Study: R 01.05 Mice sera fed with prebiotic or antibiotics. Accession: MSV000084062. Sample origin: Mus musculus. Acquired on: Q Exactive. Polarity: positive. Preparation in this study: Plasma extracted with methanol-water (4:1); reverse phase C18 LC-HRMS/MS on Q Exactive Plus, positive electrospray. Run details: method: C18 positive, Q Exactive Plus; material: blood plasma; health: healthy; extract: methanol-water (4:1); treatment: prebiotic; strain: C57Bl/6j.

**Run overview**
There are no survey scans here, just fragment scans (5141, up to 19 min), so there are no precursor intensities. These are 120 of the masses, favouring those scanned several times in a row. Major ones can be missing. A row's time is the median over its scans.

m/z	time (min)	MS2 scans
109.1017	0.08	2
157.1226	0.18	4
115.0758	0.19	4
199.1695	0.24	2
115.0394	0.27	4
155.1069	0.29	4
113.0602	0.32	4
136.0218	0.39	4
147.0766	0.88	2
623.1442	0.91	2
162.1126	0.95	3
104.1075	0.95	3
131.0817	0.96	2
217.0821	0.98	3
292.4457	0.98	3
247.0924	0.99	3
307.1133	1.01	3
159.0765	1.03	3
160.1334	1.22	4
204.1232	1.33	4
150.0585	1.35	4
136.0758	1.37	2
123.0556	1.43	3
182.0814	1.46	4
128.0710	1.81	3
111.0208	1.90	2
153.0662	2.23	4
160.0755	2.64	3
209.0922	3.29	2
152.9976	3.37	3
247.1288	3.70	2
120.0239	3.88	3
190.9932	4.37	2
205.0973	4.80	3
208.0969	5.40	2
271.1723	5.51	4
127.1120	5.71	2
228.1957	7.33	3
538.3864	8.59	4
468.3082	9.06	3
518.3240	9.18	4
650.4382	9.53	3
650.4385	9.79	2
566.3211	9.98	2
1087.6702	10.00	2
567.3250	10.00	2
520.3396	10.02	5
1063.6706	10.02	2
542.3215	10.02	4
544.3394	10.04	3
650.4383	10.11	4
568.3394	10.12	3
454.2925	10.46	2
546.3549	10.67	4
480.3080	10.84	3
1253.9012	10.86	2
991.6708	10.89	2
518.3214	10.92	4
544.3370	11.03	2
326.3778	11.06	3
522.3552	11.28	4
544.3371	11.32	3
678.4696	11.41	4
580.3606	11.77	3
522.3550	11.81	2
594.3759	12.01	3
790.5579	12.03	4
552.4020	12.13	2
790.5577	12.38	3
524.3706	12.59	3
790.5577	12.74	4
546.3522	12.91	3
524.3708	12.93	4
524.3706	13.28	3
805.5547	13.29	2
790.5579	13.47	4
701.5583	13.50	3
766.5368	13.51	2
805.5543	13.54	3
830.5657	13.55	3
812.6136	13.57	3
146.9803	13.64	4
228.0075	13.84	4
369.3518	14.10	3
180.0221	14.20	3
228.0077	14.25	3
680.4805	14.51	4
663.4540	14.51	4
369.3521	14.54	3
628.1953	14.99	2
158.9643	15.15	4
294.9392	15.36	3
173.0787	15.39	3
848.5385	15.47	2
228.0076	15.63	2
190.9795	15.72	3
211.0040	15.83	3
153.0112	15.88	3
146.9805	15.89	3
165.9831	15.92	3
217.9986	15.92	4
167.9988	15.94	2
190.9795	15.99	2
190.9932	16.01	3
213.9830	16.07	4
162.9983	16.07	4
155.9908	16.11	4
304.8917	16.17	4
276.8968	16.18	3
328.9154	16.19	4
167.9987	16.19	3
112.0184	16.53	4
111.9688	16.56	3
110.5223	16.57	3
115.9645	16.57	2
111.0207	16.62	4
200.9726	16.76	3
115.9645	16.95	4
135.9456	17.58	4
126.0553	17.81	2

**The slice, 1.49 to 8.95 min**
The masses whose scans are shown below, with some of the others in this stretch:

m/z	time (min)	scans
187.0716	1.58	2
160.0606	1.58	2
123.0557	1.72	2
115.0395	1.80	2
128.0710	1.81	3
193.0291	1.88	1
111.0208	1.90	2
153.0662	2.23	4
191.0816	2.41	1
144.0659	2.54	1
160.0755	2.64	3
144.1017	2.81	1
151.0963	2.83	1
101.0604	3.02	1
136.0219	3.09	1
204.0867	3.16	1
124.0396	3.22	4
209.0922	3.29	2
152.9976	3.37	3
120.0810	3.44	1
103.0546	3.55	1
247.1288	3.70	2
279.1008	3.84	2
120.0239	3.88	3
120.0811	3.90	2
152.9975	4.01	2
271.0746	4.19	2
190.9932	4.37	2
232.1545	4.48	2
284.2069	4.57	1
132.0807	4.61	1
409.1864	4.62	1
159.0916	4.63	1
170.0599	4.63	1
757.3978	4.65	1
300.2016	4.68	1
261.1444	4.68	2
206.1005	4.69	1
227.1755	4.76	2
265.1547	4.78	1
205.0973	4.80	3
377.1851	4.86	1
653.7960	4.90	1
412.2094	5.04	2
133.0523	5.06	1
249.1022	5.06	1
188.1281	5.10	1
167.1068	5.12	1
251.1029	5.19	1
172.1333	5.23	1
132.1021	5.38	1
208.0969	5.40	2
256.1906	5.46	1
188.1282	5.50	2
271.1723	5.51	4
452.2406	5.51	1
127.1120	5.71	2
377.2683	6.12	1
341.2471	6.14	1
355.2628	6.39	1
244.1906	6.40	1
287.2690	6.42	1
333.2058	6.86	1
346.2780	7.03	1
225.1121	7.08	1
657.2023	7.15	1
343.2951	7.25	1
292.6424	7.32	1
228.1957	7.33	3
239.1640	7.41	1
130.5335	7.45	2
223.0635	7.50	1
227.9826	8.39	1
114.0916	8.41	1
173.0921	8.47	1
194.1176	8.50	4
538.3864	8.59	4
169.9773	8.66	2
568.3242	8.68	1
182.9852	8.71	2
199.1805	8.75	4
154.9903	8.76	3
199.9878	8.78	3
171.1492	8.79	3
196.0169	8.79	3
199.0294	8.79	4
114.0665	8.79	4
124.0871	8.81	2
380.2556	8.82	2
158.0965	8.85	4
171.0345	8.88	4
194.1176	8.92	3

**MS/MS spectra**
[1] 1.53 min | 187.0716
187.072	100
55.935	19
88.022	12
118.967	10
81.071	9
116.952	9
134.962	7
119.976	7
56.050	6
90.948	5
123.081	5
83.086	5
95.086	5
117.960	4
Ion formula probably C7H11N2O4+. A better scan would help confirm this.

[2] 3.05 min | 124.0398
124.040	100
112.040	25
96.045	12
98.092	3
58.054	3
Ion formula probably C6H6NO2+. Confidence 0.58.
Peaks: 96.045 C5H6NO+ (loss of CO) | 124.040 C6H6NO2+ (precursor)

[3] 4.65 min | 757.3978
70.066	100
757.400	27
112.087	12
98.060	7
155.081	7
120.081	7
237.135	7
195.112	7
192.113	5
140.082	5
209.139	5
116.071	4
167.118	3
[M+H]+ of C35H52N10O9; a weak lead is [des-Phe(8), des-Arg(9)]-bradykinin, N=C(N)NCCCC(N)C(=O)N1CCCC1C(=O)N1CCCC1C(=O)NCC(=O)NC(Cc1ccccc1)C(=O)NC(CO)C(=O)N1CCCC1C(=O)O or something close to it. Confidence 0.62. Class: Polypeptides.
Peaks: 70.066 C4H8N+ | 98.060 C5H8NO+ | 112.087 C5H10N3+ | 116.071 C5H10NO2+ | 120.081 C8H10N+ | 140.082 C6H10N3O+ | 155.081 C7H11N2O2+ | 209.139 C9H21O5+ | 757.400 C35H53N10O9+ (precursor)

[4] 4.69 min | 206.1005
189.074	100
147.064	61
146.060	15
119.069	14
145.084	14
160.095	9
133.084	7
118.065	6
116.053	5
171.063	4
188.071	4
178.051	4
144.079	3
Probably not a sample metabolite as such: magnesium adduct ion, MgC8H17NO2Na+. Confidence 0.74.

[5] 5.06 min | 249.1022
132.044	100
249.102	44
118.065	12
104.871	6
C16H13N2O+; most likely C16H12N2O as [M+H]+. No structure assigned. Confidence 0.78.
Peaks: 118.065 C8H8N+ | 132.044 C8H6NO+ | 249.102 C16H13N2O+ (precursor)

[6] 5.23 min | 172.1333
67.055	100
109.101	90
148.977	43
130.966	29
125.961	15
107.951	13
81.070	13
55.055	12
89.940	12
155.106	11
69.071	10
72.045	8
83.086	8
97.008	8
C9H18NO2+; most likely C9H14O2 as [M+NH4]+. No structure assigned. Confidence 0.80.
Peaks: 55.055 C4H7+ | 67.055 C5H7+ | 69.071 C5H9+ | 81.070 C6H9+ (loss of C3H9NO2) | 83.086 C6H11+ (loss of C3H7NO2) | 109.101 C8H13+ (loss of CH5NO2) | 155.106 C9H15O2+ (loss of NH3)

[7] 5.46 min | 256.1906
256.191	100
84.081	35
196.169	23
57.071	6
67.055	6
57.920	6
C14H26NO3+; most likely C14H25NO3 as [M+H]+. No structure assigned. Confidence 0.75.
Ranked candidates for C14H25NO3 [M+H]+: CC(=O)OC1CC2CC(OCC(C)C)C(C1)N2C 0.07 | 2-(2-ethylhexanoylamino)hex-5-enoic acid, C=CCCC(NC(=O)C(CC)CCCC)C(=O)O 0.04 | 2-[(3-ethyl-2-methylpentanoyl)amino]hex-5-enoic acid, C=CCCC(NC(=O)C(C)C(CC)CC)C(=O)O 0.03 | not listed 0.86
Peaks: 57.071 C4H9+ | 67.055 C5H7+ | 84.081 C5H10N+ | 256.191 C14H26NO3+ (precursor)

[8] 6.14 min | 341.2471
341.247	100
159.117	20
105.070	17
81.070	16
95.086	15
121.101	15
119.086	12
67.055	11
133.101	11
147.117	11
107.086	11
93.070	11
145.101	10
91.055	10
C23H33O2+; most likely C23H36O4 as [M+H-2H2O]+. No structure assigned. Confidence 0.85.
Peaks: 67.055 C5H7+ | 81.070 C6H9+ | 91.055 C7H7+ | 93.070 C7H9+ | 95.086 C7H11+ | 105.070 C8H9+ | 107.086 C8H11+ | 119.086 C9H11+ | 121.101 C9H13+ | 133.101 C10H13+ | 145.101 C11H13+ | 147.117 C11H15+ | 159.117 C12H15+ | 341.247 C23H33O2+ (precursor)

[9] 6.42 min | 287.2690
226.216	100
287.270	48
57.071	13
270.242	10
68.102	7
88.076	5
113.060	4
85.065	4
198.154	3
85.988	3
C16H35N2O2+; most likely C16H34N2O2 as [M+H]+. No structure assigned.

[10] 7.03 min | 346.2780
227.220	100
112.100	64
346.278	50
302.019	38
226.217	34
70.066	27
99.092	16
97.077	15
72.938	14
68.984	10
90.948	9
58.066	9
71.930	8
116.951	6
No annotation.

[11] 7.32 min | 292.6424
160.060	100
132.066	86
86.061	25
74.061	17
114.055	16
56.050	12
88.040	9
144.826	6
Unassigned.

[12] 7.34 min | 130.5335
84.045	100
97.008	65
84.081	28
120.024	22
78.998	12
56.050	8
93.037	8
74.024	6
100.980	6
No annotation.

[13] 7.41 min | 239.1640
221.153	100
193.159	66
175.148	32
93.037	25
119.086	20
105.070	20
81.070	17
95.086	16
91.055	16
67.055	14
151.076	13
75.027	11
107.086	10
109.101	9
Tentatively 3,4-Dimethyl-5-pentyl-2-furanpropanoic acid, CCCCCc1oc(CCC(=O)O)c(C)c1C (C14H22O3, [M+H]+). Confidence 0.57.
Ranked candidates for C14H22O3 [M+H]+: 3,4-Dimethyl-5-pentyl-2-furanpropanoic acid, CCCCCc1oc(CCC(=O)O)c(C)c1C 0.57 | not listed 0.43
Peaks: 67.055 C5H7+ | 81.070 C6H9+ | 91.055 C7H7+ | 95.086 C7H11+ | 105.070 C8H9+ | 107.086 C8H11+ | 109.101 C8H13+ | 119.086 C9H11+ | 151.076 C9H11O2+ (loss of C5H12O) | 175.148 C13H19+ (loss of CH2O2 + H2O) | 193.159 C13H21O+ (loss of CH2O2)

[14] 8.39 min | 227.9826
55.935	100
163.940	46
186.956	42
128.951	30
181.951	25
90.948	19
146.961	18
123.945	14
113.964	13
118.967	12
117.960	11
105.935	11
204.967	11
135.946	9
Reads as inorganic or metal-containing ion. Confidence 0.80.

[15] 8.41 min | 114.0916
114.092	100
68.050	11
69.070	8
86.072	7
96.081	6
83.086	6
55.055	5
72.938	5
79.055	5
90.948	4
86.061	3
Likely Caprolactam, OC1=NCCCCC1 (C6H11NO, [M+H]+). Confidence 0.78.
Ranked candidates for C6H11NO [M+H]+: Caprolactam, OC1=NCCCCC1 0.78 | Cyclohexanone oxime, ON=C1CCCCC1 0.03 | not listed 0.19
Peaks: 55.055 C4H7+ (loss of C2H5NO) | 68.050 C4H6N+ (loss of C2H6O) | 69.070 C5H9+ (loss of CH3NO) | 79.055 C6H7+ (loss of H2O + NH3) | 86.061 C4H8NO+ (loss of C2H4) | 96.081 C6H10N+ (loss of H2O) | 114.092 C6H12NO+ (precursor)

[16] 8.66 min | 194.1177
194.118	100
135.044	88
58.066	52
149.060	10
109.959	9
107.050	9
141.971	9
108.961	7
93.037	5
Tentatively (4-carboxyphenyl)methyl-trimethylazanium, C[N+](C)(C)Cc1ccc(C(=O)O)cc1 (C11H16NO2, [M]+). Confidence 0.56.
Ranked candidates for C11H16NO2 [M]+: (4-carboxyphenyl)methyl-trimethylazanium, C[N+](C)(C)Cc1ccc(C(=O)O)cc1 0.56 | (3-carboxyphenyl)methyl-trimethylazanium, C[N+](C)(C)Cc1cccc(C(=O)O)c1 0.06 | not listed 0.38
Peaks: 58.066 C3H8N+ | 107.050 C7H7O+ (loss of C4H9NO) | 135.044 C8H7O2+ (loss of C3H9N) | 149.060 C9H9O2+ (loss of C2H7N) | 194.118 C11H16NO2+ (precursor)

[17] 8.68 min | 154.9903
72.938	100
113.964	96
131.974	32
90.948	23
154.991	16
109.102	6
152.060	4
Reads as inorganic or metal-containing ion. Confidence 0.80.

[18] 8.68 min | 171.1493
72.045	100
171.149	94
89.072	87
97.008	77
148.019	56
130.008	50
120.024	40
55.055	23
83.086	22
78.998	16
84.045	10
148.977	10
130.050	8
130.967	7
C9H19N2O+; most likely C9H18N2O as [M+H]+. No structure assigned.

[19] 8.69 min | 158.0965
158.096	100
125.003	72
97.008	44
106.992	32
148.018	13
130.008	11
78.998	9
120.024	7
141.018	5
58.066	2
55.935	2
Ion formula probably C11H12N+. Possibly formed in the source. Some main peaks are unassigned, so the spectrum may be mixed.

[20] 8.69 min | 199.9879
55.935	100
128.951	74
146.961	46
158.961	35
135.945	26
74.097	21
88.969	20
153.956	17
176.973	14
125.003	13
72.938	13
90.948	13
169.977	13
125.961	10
Reads as inorganic or metal-containing ion. Confidence 0.80.

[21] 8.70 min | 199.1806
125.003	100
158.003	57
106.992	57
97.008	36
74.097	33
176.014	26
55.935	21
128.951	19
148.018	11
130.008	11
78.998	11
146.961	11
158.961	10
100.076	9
Ion formula probably C11H23N2O+. Some main peaks are unassigned, so the spectrum may be mixed.

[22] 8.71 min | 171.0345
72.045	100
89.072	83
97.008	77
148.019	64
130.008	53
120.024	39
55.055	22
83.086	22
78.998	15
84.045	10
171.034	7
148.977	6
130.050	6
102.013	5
Unassigned.

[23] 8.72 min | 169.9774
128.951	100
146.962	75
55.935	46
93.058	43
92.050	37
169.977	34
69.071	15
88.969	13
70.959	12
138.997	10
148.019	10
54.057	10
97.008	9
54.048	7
Reads as inorganic or metal-containing ion. Confidence 0.80.

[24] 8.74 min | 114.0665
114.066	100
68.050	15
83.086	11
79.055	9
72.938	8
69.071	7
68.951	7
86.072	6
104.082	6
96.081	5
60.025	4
Ion formula C4H8N3O+; adduct and structure open. A better scan would help confirm this.

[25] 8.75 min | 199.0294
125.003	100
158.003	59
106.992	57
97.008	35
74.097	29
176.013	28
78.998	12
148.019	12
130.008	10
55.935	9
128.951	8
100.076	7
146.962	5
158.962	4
Unknown.

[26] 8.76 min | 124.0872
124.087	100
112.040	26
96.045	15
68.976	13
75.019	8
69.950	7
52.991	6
Ion formula probably C6H10N3+. A better scan would help confirm this.

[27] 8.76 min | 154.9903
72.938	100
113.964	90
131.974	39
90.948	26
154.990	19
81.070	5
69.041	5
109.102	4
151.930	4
Reads as inorganic or metal-containing ion. Confidence 0.80.

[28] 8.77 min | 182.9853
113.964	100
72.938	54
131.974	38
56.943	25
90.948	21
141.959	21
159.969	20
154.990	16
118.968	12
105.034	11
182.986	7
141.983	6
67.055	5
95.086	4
Reads as inorganic or metal-containing ion. Confidence 0.80.

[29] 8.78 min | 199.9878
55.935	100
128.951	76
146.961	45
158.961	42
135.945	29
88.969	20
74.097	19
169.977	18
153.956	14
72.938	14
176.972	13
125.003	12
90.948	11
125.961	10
Reads as inorganic or metal-containing ion. Confidence 0.80.

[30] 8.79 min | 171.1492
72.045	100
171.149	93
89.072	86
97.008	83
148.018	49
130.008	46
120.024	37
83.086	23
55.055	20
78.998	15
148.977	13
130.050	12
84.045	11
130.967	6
C9H19N2O+; most likely C9H18N2O as [M+H]+. No structure assigned.

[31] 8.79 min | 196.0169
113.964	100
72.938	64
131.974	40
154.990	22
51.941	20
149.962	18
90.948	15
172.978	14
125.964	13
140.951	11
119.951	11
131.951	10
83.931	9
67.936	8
Reads as inorganic or metal-containing ion. Confidence 0.80.

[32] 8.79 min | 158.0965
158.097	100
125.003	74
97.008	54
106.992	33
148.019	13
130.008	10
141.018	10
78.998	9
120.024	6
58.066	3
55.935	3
Ion formula probably C11H12N+. This spectrum alone may not be enough to confirm it. Some main peaks are unassigned, so the spectrum may be mixed.

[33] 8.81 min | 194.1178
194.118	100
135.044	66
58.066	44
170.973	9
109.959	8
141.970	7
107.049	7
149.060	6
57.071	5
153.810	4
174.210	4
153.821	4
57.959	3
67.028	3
Tentatively (4-carboxyphenyl)methyl-trimethylazanium, C[N+](C)(C)Cc1ccc(C(=O)O)cc1 (C11H16NO2, [M]+). Confidence 0.55.
Ranked candidates for C11H16NO2 [M]+: (4-carboxyphenyl)methyl-trimethylazanium, C[N+](C)(C)Cc1ccc(C(=O)O)cc1 0.55 | (3-carboxyphenyl)methyl-trimethylazanium, C[N+](C)(C)Cc1cccc(C(=O)O)c1 0.06 | not listed 0.39
Peaks: 57.071 C4H9+ | 58.066 C3H8N+ | 107.049 C7H7O+ (loss of C4H9NO) | 135.044 C8H7O2+ (loss of C3H9N) | 149.060 C9H9O2+ (loss of C2H7N) | 194.118 C11H16NO2+ (precursor)

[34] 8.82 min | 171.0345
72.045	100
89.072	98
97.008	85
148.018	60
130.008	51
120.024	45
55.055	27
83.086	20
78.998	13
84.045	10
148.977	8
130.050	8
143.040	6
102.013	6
Not annotated.

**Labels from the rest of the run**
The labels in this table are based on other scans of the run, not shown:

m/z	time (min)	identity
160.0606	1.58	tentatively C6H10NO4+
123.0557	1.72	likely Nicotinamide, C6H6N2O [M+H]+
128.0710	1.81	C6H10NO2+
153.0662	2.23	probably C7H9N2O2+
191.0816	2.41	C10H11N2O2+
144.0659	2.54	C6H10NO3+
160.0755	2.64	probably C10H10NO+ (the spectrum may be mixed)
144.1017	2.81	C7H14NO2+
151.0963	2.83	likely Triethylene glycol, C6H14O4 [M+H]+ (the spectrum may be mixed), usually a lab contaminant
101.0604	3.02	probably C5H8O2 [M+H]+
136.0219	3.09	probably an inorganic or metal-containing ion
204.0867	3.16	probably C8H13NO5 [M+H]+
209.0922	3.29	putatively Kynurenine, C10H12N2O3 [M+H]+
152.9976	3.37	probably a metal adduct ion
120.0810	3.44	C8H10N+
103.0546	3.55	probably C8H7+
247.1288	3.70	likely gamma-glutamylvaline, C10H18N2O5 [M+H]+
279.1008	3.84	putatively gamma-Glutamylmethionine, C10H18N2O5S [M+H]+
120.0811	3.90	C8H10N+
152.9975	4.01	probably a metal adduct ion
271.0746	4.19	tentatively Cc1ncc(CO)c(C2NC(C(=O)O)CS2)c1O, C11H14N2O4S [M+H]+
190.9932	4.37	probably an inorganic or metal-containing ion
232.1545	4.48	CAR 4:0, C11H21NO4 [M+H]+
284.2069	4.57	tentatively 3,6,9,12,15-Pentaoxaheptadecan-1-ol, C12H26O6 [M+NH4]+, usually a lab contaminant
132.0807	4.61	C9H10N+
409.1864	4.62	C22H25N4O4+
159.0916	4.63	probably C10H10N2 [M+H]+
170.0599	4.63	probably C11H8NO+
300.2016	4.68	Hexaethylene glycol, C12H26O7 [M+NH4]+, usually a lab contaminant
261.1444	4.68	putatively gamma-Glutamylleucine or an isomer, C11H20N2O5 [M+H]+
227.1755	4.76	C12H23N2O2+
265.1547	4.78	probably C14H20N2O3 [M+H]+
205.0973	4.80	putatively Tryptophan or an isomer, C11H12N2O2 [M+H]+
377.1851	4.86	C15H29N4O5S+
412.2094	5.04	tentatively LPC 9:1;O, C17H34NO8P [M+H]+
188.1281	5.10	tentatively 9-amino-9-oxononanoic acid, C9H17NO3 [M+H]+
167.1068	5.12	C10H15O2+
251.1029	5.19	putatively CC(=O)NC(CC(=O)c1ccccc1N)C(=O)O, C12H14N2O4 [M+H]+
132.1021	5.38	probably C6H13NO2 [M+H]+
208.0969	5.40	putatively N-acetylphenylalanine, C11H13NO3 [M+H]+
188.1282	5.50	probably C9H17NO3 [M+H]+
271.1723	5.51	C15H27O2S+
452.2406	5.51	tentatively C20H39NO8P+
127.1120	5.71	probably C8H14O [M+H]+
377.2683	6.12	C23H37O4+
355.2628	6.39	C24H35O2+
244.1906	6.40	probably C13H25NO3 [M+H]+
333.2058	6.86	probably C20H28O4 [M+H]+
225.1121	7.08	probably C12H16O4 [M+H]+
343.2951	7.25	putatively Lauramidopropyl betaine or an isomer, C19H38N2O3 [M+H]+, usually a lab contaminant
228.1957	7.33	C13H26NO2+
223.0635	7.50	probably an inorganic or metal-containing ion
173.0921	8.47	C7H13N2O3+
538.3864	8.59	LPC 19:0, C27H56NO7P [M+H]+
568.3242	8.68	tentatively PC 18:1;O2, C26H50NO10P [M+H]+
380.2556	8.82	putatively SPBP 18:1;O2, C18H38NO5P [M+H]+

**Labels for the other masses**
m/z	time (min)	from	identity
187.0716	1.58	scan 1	tentatively C7H11N2O4+
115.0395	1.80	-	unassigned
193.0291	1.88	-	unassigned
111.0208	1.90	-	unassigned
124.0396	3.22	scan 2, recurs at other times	tentatively C6H6NO2+ (perhaps background, or a peak's tail)
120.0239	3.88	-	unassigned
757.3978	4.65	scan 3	tentatively [des-Phe(8), des-Arg(9)]-bradykinin or an isomer, C35H52N10O9 [M+H]+
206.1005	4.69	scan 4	probably a magnesium adduct ion
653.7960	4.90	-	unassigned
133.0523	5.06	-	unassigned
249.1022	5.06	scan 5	probably C16H12N2O [M+H]+
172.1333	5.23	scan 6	probably C9H14O2 [M+NH4]+
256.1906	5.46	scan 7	probably C14H25NO3 [M+H]+
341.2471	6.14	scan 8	probably C23H36O4 [M+H-2H2O]+
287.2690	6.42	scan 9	probably C16H34N2O2 [M+H]+
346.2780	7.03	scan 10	unassigned
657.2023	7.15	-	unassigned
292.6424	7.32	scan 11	unassigned
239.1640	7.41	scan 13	tentatively 3,4-Dimethyl-5-pentyl-2-furanpropanoic acid, C14H22O3 [M+H]+
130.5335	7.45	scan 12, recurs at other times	unassigned (perhaps background, or a peak's tail)
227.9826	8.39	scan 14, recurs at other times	probably an inorganic or metal-containing ion (perhaps background, or a peak's tail)
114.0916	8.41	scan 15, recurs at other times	likely Caprolactam, C6H11NO [M+H]+, usually a lab contaminant (perhaps background, or a peak's tail)
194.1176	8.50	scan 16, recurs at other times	tentatively (4-carboxyphenyl)methyl-trimethylazanium, C11H16NO2 [M]+, usually a lab contaminant (perhaps background, or a peak's tail)
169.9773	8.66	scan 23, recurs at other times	probably an inorganic or metal-containing ion (perhaps background, or a peak's tail)
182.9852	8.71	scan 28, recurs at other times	probably an inorganic or metal-containing ion (perhaps background, or a peak's tail)
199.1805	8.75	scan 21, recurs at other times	tentatively C11H23N2O+ (the spectrum may be mixed) (perhaps background, or a peak's tail)
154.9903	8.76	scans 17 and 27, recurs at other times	probably an inorganic or metal-containing ion (perhaps background, or a peak's tail)
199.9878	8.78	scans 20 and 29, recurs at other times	probably an inorganic or metal-containing ion (perhaps background, or a peak's tail)
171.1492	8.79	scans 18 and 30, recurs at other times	probably C9H18N2O [M+H]+ (perhaps background, or a peak's tail)
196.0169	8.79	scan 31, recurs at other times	probably an inorganic or metal-containing ion (perhaps background, or a peak's tail)
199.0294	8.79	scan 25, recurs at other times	unassigned (perhaps background, or a peak's tail)
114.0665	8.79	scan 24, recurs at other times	probably C4H8N3O+ (perhaps background, or a peak's tail)
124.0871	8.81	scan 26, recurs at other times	tentatively C6H10N3+ (perhaps background, or a peak's tail)
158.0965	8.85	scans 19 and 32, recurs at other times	tentatively C11H12N+ (the spectrum may be mixed) (perhaps background, or a peak's tail)
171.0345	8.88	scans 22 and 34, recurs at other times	unassigned (perhaps background, or a peak's tail)
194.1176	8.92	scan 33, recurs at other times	tentatively (4-carboxyphenyl)methyl-trimethylazanium, C11H16NO2 [M]+, usually a lab contaminant (perhaps background, or a peak's tail)